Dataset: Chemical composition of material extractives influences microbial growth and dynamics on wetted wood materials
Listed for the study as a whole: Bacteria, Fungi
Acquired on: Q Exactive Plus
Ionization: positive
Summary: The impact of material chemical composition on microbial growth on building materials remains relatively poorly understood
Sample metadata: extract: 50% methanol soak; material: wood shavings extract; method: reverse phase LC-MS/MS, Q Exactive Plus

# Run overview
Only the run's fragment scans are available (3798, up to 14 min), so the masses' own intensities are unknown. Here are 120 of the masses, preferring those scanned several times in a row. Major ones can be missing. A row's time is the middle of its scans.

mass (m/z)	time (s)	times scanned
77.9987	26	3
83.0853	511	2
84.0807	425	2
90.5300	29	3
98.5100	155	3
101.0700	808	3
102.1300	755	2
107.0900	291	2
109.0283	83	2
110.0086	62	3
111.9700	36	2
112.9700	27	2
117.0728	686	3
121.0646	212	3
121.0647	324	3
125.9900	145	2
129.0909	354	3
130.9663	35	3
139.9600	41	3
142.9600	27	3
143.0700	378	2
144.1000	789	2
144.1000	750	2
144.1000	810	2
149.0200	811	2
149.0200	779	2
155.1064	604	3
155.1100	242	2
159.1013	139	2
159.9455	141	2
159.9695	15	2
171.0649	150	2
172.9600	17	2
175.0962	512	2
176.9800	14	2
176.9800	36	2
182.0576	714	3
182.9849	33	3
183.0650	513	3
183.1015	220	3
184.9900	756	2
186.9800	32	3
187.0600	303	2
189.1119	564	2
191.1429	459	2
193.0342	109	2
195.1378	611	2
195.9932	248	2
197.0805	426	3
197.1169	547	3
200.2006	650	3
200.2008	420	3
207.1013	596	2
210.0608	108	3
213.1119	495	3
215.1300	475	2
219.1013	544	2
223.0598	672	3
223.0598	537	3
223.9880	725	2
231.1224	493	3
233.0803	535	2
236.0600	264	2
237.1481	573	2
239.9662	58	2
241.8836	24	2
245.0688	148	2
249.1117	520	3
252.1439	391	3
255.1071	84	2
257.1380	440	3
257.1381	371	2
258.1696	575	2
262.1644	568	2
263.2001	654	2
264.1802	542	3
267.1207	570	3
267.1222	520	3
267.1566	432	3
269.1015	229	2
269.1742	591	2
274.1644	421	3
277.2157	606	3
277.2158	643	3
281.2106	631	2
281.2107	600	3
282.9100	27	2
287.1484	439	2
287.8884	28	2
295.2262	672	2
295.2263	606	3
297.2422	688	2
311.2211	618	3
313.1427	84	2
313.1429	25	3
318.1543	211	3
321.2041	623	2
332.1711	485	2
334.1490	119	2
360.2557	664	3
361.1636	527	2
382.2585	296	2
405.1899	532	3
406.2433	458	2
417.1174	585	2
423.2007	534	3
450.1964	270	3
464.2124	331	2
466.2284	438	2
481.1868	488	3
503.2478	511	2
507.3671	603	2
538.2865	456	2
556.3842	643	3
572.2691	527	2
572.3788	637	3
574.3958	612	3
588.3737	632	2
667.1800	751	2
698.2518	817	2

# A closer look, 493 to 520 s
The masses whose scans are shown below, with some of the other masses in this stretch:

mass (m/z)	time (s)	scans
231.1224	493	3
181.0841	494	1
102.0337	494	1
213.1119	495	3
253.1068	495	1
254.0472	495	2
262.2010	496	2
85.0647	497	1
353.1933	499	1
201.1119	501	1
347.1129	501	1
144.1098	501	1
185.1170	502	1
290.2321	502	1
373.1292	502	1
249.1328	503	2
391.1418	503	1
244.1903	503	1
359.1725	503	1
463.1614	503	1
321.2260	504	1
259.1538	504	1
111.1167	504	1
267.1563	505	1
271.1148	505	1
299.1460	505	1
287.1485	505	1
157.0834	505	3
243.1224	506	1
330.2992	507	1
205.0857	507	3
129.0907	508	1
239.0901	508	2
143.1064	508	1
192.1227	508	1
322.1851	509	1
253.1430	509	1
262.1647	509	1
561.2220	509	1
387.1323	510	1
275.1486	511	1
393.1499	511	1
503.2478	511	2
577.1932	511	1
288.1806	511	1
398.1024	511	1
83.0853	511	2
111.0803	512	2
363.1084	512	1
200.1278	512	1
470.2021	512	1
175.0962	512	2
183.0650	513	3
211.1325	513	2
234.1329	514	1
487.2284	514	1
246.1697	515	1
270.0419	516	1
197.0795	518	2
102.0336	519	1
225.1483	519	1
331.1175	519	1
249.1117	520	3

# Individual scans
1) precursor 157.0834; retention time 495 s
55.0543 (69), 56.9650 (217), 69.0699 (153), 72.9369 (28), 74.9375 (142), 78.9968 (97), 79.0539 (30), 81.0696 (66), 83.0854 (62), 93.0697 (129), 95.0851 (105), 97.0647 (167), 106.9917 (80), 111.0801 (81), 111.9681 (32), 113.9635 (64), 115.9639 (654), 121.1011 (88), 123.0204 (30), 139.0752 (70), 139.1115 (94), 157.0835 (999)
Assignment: Ion formula probably C6H14NaO3+. The call may need more than this one scan.

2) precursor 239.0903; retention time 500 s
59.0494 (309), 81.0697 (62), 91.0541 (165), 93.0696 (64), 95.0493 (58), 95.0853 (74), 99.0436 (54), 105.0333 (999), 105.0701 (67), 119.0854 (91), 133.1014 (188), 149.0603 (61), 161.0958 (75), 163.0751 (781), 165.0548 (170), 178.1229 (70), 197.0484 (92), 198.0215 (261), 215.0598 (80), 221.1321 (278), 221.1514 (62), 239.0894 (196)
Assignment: Ranked ion formulas (unconfirmed): C12H15O5+, score 0.21. By mass alone: 133.1014 C10H13+, 119.0854 C9H11+, 105.0701 C8H9+, 95.0853 C7H11+, 95.0493 C6H7O+, 93.0696 C7H9+, 91.0541 C7H7+, 81.0697 C6H9+, 59.0494 C3H7O+.

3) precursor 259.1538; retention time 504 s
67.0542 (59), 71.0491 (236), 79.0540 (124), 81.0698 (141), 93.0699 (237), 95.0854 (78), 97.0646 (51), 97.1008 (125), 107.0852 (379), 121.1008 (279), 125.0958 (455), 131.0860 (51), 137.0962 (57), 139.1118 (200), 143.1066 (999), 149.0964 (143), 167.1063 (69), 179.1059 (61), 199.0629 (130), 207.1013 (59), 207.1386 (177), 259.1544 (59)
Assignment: Ion formula probably C13H23O5+. Estimated probability 0.76.
Annotated peaks:
  67.0542 = C5H7+
  71.0491 = C4H7O+
  79.0540 = C6H7+
  81.0698 = C6H9+
  93.0699 = C7H9+
  95.0854 = C7H11+
  97.0646 = C6H9O+
  97.1008 = C7H13+
  107.0852 = C8H11+
  121.1008 = C9H13+
  125.0958 = C8H13O+
  131.0860 = C10H11+
  137.0962 = C9H13O+
  139.1118 = C9H15O+
  143.1066 = C8H15O2+
  149.0964 = C10H13O+
  167.1063 = C10H15O2+
  179.1059 = C11H15O2+
  207.1013 = C12H15O3+
  259.1544 = C13H23O5+ precursor

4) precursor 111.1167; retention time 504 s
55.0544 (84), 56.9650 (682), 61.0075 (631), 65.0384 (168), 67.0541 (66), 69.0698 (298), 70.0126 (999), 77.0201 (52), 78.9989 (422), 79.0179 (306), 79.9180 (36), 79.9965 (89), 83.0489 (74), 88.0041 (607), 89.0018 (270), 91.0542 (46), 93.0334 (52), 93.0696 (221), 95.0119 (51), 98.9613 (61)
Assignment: Ion formula probably C8H15+. Possibly formed in the source. Much of the strong signal is not assigned to this ion.

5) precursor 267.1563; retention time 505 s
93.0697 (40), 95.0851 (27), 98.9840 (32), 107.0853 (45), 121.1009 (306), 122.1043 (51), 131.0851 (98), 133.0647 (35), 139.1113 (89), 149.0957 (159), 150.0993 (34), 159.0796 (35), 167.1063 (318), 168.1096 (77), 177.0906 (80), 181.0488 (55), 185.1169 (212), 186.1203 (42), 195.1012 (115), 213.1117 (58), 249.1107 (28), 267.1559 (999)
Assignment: Ion C13H24NaO4+, likely [M+Na]+ of C13H24O4; structure open. Another ion of the same compound would help confirm this. Estimated probability 0.89.
Annotated peaks:
  93.0697 = C7H9+
  95.0851 = C7H11+
  107.0853 = C8H11+
  121.1009 = C9H13+
  131.0851 = C10H11+
  133.0647 = C9H9O+
  139.1113 = C9H15O+
  149.0957 = C10H13O+
  167.1063 = C10H15O2+
  185.1169 = C10H17O3+
  267.1559 = C13H24NaO4+ precursor

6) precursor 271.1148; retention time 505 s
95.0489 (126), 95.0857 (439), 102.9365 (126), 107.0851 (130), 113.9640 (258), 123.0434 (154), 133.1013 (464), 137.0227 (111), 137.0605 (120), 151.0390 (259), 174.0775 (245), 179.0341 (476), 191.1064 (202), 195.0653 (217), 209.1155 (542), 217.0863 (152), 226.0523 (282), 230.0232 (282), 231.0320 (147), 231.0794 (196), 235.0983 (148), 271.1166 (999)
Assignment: By mass alone: 133.1013 C10H13+, 107.0851 C8H11+, 95.0857 C7H11+, 95.0489 C6H7O+.

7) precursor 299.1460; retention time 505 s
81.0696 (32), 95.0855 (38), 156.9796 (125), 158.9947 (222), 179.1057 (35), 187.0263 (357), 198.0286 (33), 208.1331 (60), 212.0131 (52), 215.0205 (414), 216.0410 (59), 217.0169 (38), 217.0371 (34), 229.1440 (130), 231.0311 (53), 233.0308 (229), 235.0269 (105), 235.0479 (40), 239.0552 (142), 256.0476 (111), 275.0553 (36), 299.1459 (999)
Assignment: Ion formula probably C13H24NaO6+. The call may need more than this one scan. Much of the strong signal is not assigned to this ion.

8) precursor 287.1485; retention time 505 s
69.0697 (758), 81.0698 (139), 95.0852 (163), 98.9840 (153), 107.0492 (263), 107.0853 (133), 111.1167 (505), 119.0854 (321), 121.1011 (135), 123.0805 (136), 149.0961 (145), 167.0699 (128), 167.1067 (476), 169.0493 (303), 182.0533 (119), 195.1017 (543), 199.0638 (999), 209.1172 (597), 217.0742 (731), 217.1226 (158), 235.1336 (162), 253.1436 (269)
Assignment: Ion formula probably C14H23O6+. Estimated probability 0.81.
Annotated peaks:
  69.0697 = C5H9+
  81.0698 = C6H9+
  95.0852 = C7H11+
  107.0492 = C7H7O+
  107.0853 = C8H11+
  111.1167 = C8H15+
  119.0854 = C9H11+
  121.1011 = C9H13+
  123.0805 = C8H11O+
  149.0961 = C10H13O+
  167.0699 = C9H11O3+
  167.1067 = C10H15O2+
  169.0493 = C8H9O4+
  195.1017 = C11H15O3+
  209.1172 = C12H17O3+

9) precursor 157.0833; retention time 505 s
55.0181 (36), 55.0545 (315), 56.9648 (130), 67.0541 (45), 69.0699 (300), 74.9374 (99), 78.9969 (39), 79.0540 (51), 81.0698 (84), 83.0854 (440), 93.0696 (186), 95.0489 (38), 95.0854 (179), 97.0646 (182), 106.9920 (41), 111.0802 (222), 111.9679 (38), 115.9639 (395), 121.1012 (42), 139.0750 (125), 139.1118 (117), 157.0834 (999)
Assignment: Ion formula probably C6H14NaO3+. The call may need more than this one scan.

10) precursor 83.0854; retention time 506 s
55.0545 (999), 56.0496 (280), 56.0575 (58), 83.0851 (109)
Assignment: Composition C6H11+; not identified further. Possibly formed in the source. Estimated probability 0.92.
Annotated peaks:
  55.0545 = C4H7+
  83.0851 = C6H11+ precursor

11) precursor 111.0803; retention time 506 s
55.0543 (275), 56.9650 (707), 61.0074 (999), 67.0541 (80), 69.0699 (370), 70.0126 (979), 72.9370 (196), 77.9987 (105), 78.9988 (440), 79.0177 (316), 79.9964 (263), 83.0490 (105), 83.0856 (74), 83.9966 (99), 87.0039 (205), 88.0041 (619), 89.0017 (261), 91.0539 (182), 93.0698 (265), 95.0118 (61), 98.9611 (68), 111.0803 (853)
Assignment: Ion C7H11O+, likely [M+H]+ of C7H10O; structure open. Much of the strong signal is not assigned to this ion.

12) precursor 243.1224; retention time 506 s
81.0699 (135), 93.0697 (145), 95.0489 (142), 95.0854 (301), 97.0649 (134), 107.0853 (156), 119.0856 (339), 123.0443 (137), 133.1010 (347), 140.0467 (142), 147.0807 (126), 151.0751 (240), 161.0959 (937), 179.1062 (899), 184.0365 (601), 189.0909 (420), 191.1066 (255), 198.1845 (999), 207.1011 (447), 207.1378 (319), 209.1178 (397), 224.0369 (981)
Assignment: Ion formula probably C12H19O5+. Estimated probability 0.84.
Annotated peaks:
  81.0699 = C6H9+
  93.0697 = C7H9+
  95.0489 = C6H7O+
  95.0854 = C7H11+
  97.0649 = C6H9O+
  107.0853 = C8H11+
  119.0856 = C9H11+
  123.0443 = C7H7O2+
  133.1010 = C10H13+
  140.0467 = C7H8O3+•
  147.0807 = C10H11O+
  151.0751 = C9H11O2+
  161.0959 = C11H13O+
  179.1062 = C11H15O2+
  189.0909 = C12H13O2+
  207.1011 = C12H15O3+

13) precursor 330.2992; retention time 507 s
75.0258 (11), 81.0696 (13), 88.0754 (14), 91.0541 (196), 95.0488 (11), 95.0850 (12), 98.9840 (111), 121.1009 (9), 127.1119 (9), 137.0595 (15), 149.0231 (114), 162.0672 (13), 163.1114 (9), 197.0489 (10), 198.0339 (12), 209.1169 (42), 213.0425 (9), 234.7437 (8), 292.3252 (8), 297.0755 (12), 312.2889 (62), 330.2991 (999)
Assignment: Ion formula probably C19H40NO3+.

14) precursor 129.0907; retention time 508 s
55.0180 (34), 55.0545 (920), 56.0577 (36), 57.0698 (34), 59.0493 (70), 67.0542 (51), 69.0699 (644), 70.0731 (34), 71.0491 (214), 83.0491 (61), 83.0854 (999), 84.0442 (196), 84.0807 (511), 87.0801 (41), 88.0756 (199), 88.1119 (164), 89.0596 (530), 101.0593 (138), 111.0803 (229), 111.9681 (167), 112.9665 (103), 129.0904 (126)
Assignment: Precursor loses H2O to 111.0803, C2H4 to 101.0593, CH2O2 to 83.0854, C2H4O2 to 69.0699. By mass alone: 111.0803 C7H11O+, 89.0596 C4H9O2+, 88.0756 C4H10NO+, 84.0807 C5H10N+, 84.0442 C4H6NO+, 83.0854 C6H11+, 83.0491 C5H7O+, 71.0491 C4H7O+, 69.0699 C5H9+, 67.0542 C5H7+, 59.0493 C3H7O+, 55.0545 C4H7+.

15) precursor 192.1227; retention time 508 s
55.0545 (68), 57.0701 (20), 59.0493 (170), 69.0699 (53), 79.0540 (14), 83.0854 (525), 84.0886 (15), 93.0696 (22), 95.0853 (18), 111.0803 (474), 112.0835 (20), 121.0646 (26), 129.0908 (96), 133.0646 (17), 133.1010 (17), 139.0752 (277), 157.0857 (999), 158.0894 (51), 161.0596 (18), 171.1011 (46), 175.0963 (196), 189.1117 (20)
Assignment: Ion C8H18NO4+, likely [M+NH4]+ of C8H14O4; structure open. Estimated probability 0.98.
Annotated peaks:
  55.0545 = C4H7+
  59.0493 = C3H7O+
  69.0699 = C5H9+
  83.0854 = C6H11+
  111.0803 = C7H11O+
  129.0908 = C7H13O2+
  139.0752 = C8H11O2+
  157.0857 = C8H13O3+
  175.0963 = C8H15O4+

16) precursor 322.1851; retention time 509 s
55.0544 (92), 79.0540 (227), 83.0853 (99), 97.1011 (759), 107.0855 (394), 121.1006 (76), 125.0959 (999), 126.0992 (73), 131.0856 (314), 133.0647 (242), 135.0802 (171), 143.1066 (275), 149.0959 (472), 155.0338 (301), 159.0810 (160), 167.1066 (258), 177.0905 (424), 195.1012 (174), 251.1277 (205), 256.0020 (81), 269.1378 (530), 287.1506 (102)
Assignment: Ion C14H28NO7+, likely [M+NH4]+ of C14H24O7; structure open. Estimated probability 0.98.
Annotated peaks:
  55.0544 = C4H7+
  79.0540 = C6H7+
  83.0853 = C6H11+
  97.1011 = C7H13+
  107.0855 = C8H11+
  121.1006 = C9H13+
  125.0959 = C8H13O+
  131.0856 = C10H11+
  133.0647 = C9H9O+
  135.0802 = C9H11O+
  143.1066 = C8H15O2+
  149.0959 = C10H13O+
  155.0338 = C7H7O4+
  159.0810 = C11H11O+
  167.1066 = C10H15O2+
  177.0905 = C11H13O2+
  195.1012 = C11H15O3+
  251.1277 = C14H19O4+
  269.1378 = C14H21O5+

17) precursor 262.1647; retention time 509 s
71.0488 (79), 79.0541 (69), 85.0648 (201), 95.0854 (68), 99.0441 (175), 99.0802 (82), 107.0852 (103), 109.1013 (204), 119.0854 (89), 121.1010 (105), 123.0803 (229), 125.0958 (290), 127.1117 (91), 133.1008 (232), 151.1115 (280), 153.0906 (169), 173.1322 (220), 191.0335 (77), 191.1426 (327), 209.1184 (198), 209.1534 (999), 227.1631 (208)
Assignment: Ion formula probably C12H24NO5+. The call may need more than this one scan. Estimated probability 0.71.
Annotated peaks:
  71.0488 = C4H7O+
  79.0541 = C6H7+
  85.0648 = C5H9O+
  95.0854 = C7H11+
  99.0441 = C5H7O2+
  99.0802 = C6H11O+
  107.0852 = C8H11+
  109.1013 = C8H13+
  119.0854 = C9H11+
  121.1010 = C9H13+
  123.0803 = C8H11O+
  125.0958 = C8H13O+
  127.1117 = C8H15O+
  133.1008 = C10H13+
  151.1115 = C10H15O+
  153.0906 = C9H13O2+

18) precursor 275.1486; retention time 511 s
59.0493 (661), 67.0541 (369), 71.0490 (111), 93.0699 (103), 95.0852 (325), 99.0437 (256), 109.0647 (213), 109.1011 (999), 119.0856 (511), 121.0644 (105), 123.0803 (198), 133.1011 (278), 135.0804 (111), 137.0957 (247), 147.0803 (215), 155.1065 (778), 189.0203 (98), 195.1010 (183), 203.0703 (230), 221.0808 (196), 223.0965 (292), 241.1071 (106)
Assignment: Ion C13H23O6+, likely [M+H]+ of C13H22O6; structure open. Estimated probability 0.92.
Annotated peaks:
  59.0493 = C3H7O+
  67.0541 = C5H7+
  71.0490 = C4H7O+
  93.0699 = C7H9+
  95.0852 = C7H11+
  99.0437 = C5H7O2+
  109.0647 = C7H9O+
  109.1011 = C8H13+
  119.0856 = C9H11+
  121.0644 = C8H9O+
  123.0803 = C8H11O+
  133.1011 = C10H13+
  135.0804 = C9H11O+
  137.0957 = C9H13O+
  147.0803 = C10H11O+
  155.1065 = C9H15O2+
  195.1010 = C11H15O3+
  223.0965 = C12H15O4+
  241.1071 = C12H17O5+

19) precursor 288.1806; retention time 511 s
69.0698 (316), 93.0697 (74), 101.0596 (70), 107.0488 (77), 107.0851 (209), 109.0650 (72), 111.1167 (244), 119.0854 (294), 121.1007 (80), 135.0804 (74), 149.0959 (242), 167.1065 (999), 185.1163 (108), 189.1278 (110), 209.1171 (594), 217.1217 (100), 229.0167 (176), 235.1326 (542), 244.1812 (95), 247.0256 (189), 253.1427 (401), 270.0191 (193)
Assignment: Ion formula probably C14H26NO5+. Estimated probability 0.87.
Annotated peaks:
  69.0698 = C5H9+
  93.0697 = C7H9+
  101.0596 = C5H9O2+
  107.0488 = C7H7O+
  107.0851 = C8H11+
  109.0650 = C7H9O+
  111.1167 = C8H15+
  119.0854 = C9H11+
  121.1007 = C9H13+
  135.0804 = C9H11O+
  149.0959 = C10H13O+
  167.1065 = C10H15O2+
  185.1163 = C10H17O3+
  189.1278 = C13H17O+
  209.1171 = C12H17O3+
  217.1217 = C14H17O2+
  235.1326 = C14H19O3+
  253.1427 = C14H21O4+

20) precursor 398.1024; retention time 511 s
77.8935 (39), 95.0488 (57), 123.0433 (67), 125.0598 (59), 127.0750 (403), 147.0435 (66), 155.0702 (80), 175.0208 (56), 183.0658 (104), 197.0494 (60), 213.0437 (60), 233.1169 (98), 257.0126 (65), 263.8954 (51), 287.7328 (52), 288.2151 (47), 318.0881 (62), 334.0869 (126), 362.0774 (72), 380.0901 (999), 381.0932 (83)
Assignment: Precursor loses CH2O2 + H2O to 334.0869. By mass alone: 155.0702 C8H11O3+, 125.0598 C7H9O2+.

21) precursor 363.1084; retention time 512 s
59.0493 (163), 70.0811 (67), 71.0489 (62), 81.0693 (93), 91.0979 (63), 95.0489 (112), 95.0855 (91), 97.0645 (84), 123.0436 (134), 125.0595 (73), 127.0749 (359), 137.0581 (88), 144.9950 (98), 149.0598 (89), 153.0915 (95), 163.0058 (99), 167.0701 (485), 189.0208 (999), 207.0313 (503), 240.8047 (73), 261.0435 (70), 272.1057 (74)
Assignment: By mass alone: 153.0915 C9H13O2+, 125.0595 C7H9O2+, 97.0645 C6H9O+, 95.0855 C7H11+, 95.0489 C6H7O+, 81.0693 C6H9+, 59.0493 C3H7O+.

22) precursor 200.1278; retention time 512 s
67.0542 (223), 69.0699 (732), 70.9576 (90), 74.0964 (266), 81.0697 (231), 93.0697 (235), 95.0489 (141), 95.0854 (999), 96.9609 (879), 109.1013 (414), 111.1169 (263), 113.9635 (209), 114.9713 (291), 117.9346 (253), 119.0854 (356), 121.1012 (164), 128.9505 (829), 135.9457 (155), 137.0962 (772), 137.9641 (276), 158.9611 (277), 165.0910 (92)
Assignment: Composition C10H18NO3+; not identified further. Estimated probability 0.97.
Annotated peaks:
  67.0542 = C5H7+
  69.0699 = C5H9+
  81.0697 = C6H9+
  93.0697 = C7H9+
  95.0489 = C6H7O+
  95.0854 = C7H11+
  109.1013 = C8H13+
  111.1169 = C8H15+
  119.0854 = C9H11+
  121.1012 = C9H13+
  137.0962 = C9H13O+
  165.0910 = C10H13O2+

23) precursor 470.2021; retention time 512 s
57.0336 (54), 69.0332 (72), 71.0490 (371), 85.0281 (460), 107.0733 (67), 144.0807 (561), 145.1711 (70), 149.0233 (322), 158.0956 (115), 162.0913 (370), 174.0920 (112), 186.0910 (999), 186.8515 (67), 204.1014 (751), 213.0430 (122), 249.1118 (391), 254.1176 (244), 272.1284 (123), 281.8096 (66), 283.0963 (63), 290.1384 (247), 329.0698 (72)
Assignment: Ion formula probably C22H32NO10+. Estimated probability 0.85.
Annotated peaks:
  57.0336 = C3H5O+
  69.0332 = C4H5O+
  71.0490 = C4H7O+
  85.0281 = C4H5O2+
  144.0807 = C10H10N+
  149.0233 = C8H5O3+
  158.0956 = C11H12N+
  162.0913 = C10H12NO+
  174.0920 = C11H12NO+
  186.0910 = C12H12NO+
  204.1014 = C12H14NO2+
  249.1118 = C14H17O4+
  254.1176 = C16H16NO2+
  272.1284 = C16H18NO3+
  290.1384 = C16H20NO4+
Candidates for C22H31NO10 [M+H]+, with the chance of each:
  17% CC1OC(OCC2OC(OCCc3c[nH]c4ccccc34)C(O)C(O)C2O)C(O)C(O)C1O
  83% none of these

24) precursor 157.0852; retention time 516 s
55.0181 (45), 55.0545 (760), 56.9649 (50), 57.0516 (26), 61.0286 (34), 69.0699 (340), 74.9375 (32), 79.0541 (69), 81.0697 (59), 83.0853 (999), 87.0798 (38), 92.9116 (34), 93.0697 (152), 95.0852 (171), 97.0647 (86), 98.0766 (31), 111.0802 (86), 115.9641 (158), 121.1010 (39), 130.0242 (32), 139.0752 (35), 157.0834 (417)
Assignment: Composition C8H13O3+; not identified further. Estimated probability 1.00.
Annotated peaks:
  55.0181 = C3H3O+
  55.0545 = C4H7+
  69.0699 = C5H9+
  79.0541 = C6H7+
  81.0697 = C6H9+
  83.0853 = C6H11+
  93.0697 = C7H9+
  95.0852 = C7H11+
  97.0647 = C6H9O+
  111.0802 = C7H11O+

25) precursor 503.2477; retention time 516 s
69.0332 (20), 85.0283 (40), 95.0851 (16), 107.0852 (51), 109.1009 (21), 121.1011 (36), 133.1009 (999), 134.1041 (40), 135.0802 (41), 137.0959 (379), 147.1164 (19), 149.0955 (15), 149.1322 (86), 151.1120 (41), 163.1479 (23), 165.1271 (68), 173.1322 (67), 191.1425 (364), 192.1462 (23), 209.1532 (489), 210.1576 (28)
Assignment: Composition C24H39O11+; not identified further. Estimated probability 1.00. Class: Fatty Acyls.
Annotated peaks:
  107.0852 = C8H11+
  133.1009 = C10H13+
  135.0802 = C9H11O+
  137.0959 = C9H13O+
  149.1322 = C11H17+
  151.1120 = C10H15O+
  165.1271 = C11H17O+
  173.1322 = C13H17+
  191.1425 = C13H19O+
  209.1532 = C13H21O2+

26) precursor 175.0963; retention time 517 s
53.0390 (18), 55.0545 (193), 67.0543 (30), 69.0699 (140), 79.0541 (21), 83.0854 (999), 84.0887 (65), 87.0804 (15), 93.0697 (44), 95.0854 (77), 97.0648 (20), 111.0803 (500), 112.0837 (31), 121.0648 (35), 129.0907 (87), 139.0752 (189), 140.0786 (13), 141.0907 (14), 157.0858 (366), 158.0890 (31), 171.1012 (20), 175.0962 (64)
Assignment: Appears at about the same time as scan 15, and together they fit one molecule, C8H14O4, as [M+NH4]+ there and [M+H]+ here. Neutral formula C8H14O4 ([M+H]+); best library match Suberic acid, SMILES O=C(O)CCCCCCC(=O)O. In shorthand, FA 8:1;O2.
Annotated peaks:
  55.0545 = C4H7+
  67.0543 = C5H7+
  69.0699 = C5H9+
  83.0854 = C6H11+
  87.0804 = C5H11O+
  93.0697 = C7H9+
  95.0854 = C7H11+
  97.0648 = C6H9O+
  111.0803 = C7H11O+
  121.0648 = C8H9O+
  129.0907 = C7H13O2+
  139.0752 = C8H11O2+
  157.0858 = C8H13O3+
  175.0962 = C8H15O4+ precursor

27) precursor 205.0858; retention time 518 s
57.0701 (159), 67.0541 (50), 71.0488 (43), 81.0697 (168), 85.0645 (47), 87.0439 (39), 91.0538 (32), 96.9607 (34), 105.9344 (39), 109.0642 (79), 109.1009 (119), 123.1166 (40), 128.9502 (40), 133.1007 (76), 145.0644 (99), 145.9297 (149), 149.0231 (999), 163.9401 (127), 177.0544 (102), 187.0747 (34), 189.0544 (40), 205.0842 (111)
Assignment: Composition C12H13O3+; not identified further. Estimated probability 1.00.
Annotated peaks:
  57.0701 = C4H9+
  67.0541 = C5H7+
  71.0488 = C4H7O+
  81.0697 = C6H9+
  85.0645 = C5H9O+
  109.0642 = C7H9O+
  133.1007 = C10H13+
  145.0644 = C10H9O+
  149.0231 = C8H5O3+
  177.0544 = C10H9O3+
  189.0544 = C11H9O3+
  205.0842 = C12H13O3+ precursor

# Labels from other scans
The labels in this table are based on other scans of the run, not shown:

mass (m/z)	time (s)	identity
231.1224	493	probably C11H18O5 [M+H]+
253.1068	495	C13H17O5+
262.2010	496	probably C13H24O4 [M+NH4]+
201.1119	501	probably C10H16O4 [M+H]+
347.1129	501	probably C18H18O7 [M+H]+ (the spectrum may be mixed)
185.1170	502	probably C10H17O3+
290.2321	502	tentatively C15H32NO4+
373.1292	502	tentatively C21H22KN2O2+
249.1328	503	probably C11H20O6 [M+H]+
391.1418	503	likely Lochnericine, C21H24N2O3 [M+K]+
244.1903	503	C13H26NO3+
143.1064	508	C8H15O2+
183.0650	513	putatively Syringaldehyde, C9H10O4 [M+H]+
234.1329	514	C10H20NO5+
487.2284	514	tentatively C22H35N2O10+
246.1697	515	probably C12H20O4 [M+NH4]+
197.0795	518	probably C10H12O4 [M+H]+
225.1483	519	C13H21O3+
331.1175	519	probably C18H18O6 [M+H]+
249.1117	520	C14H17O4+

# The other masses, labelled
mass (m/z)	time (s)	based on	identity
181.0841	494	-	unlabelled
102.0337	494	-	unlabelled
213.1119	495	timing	probably [M+H-H2O]+ of the molecule that gives 231.1224 (C11H18O5)
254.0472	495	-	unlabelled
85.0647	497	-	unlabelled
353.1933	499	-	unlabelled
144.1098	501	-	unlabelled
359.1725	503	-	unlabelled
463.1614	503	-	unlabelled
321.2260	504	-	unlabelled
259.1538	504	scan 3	tentatively C13H23O5+
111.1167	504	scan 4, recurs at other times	tentatively C8H15+ (the spectrum may be mixed) (perhaps background, or a peak's tail)
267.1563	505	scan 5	probably C13H24O4 [M+Na]+
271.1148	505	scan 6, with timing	probably [M+Na]+ of the molecule that gives 249.1328 (C11H20O6)
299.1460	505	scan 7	tentatively C13H24NaO6+ (the spectrum may be mixed)
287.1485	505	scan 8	tentatively C14H23O6+
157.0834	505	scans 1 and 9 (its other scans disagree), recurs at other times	tentatively C6H14NaO3+ (perhaps background, or a peak's tail)
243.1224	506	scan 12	tentatively C12H19O5+
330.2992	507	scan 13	tentatively C19H40NO3+
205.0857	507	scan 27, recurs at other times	C12H13O3+ (perhaps background, or a peak's tail)
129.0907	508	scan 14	unlabelled
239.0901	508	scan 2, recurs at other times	unlabelled (perhaps background, or a peak's tail)
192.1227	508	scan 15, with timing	probably [M+NH4]+ of the molecule that gives 175.0962 (putatively Suberic acid)
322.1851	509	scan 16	probably C14H24O7 [M+NH4]+
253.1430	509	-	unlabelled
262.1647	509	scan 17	tentatively C12H24NO5+
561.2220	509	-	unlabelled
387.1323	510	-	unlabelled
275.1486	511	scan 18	probably C13H22O6 [M+H]+
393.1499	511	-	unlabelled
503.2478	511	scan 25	C24H39O11+
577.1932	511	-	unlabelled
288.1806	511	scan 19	tentatively C14H26NO5+
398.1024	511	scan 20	unlabelled
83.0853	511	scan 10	probably C6H11+
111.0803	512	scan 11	probably C7H10O [M+H]+ (the spectrum may be mixed)
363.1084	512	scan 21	unlabelled
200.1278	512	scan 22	C10H18NO3+
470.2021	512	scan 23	tentatively C22H32NO10+
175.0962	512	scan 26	putatively Suberic acid, C8H14O4 [M+H]+
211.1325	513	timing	probably [M+H-H2O]+ of the molecule that gives 246.1697 (C12H20O4)
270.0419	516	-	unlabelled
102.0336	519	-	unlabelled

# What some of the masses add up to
- At 493 s, 2 masses probably come from one molecule, C11H18O5: 231.1224 [M+H]+ and 213.1119 [M+H-H2O]+.
- At 503 s, 2 masses probably come from one molecule, C11H20O6: 249.1328 [M+H]+ and 271.1148 [M+Na]+.
- At 512 s, 2 masses probably come from one molecule, putatively Suberic acid (C8H14O4): 175.0962 [M+H]+ and 192.1227 [M+NH4]+.
- At 515 s, 2 masses probably come from one molecule, C12H20O4: 246.1697 [M+NH4]+ and 211.1325 [M+H-H2O]+.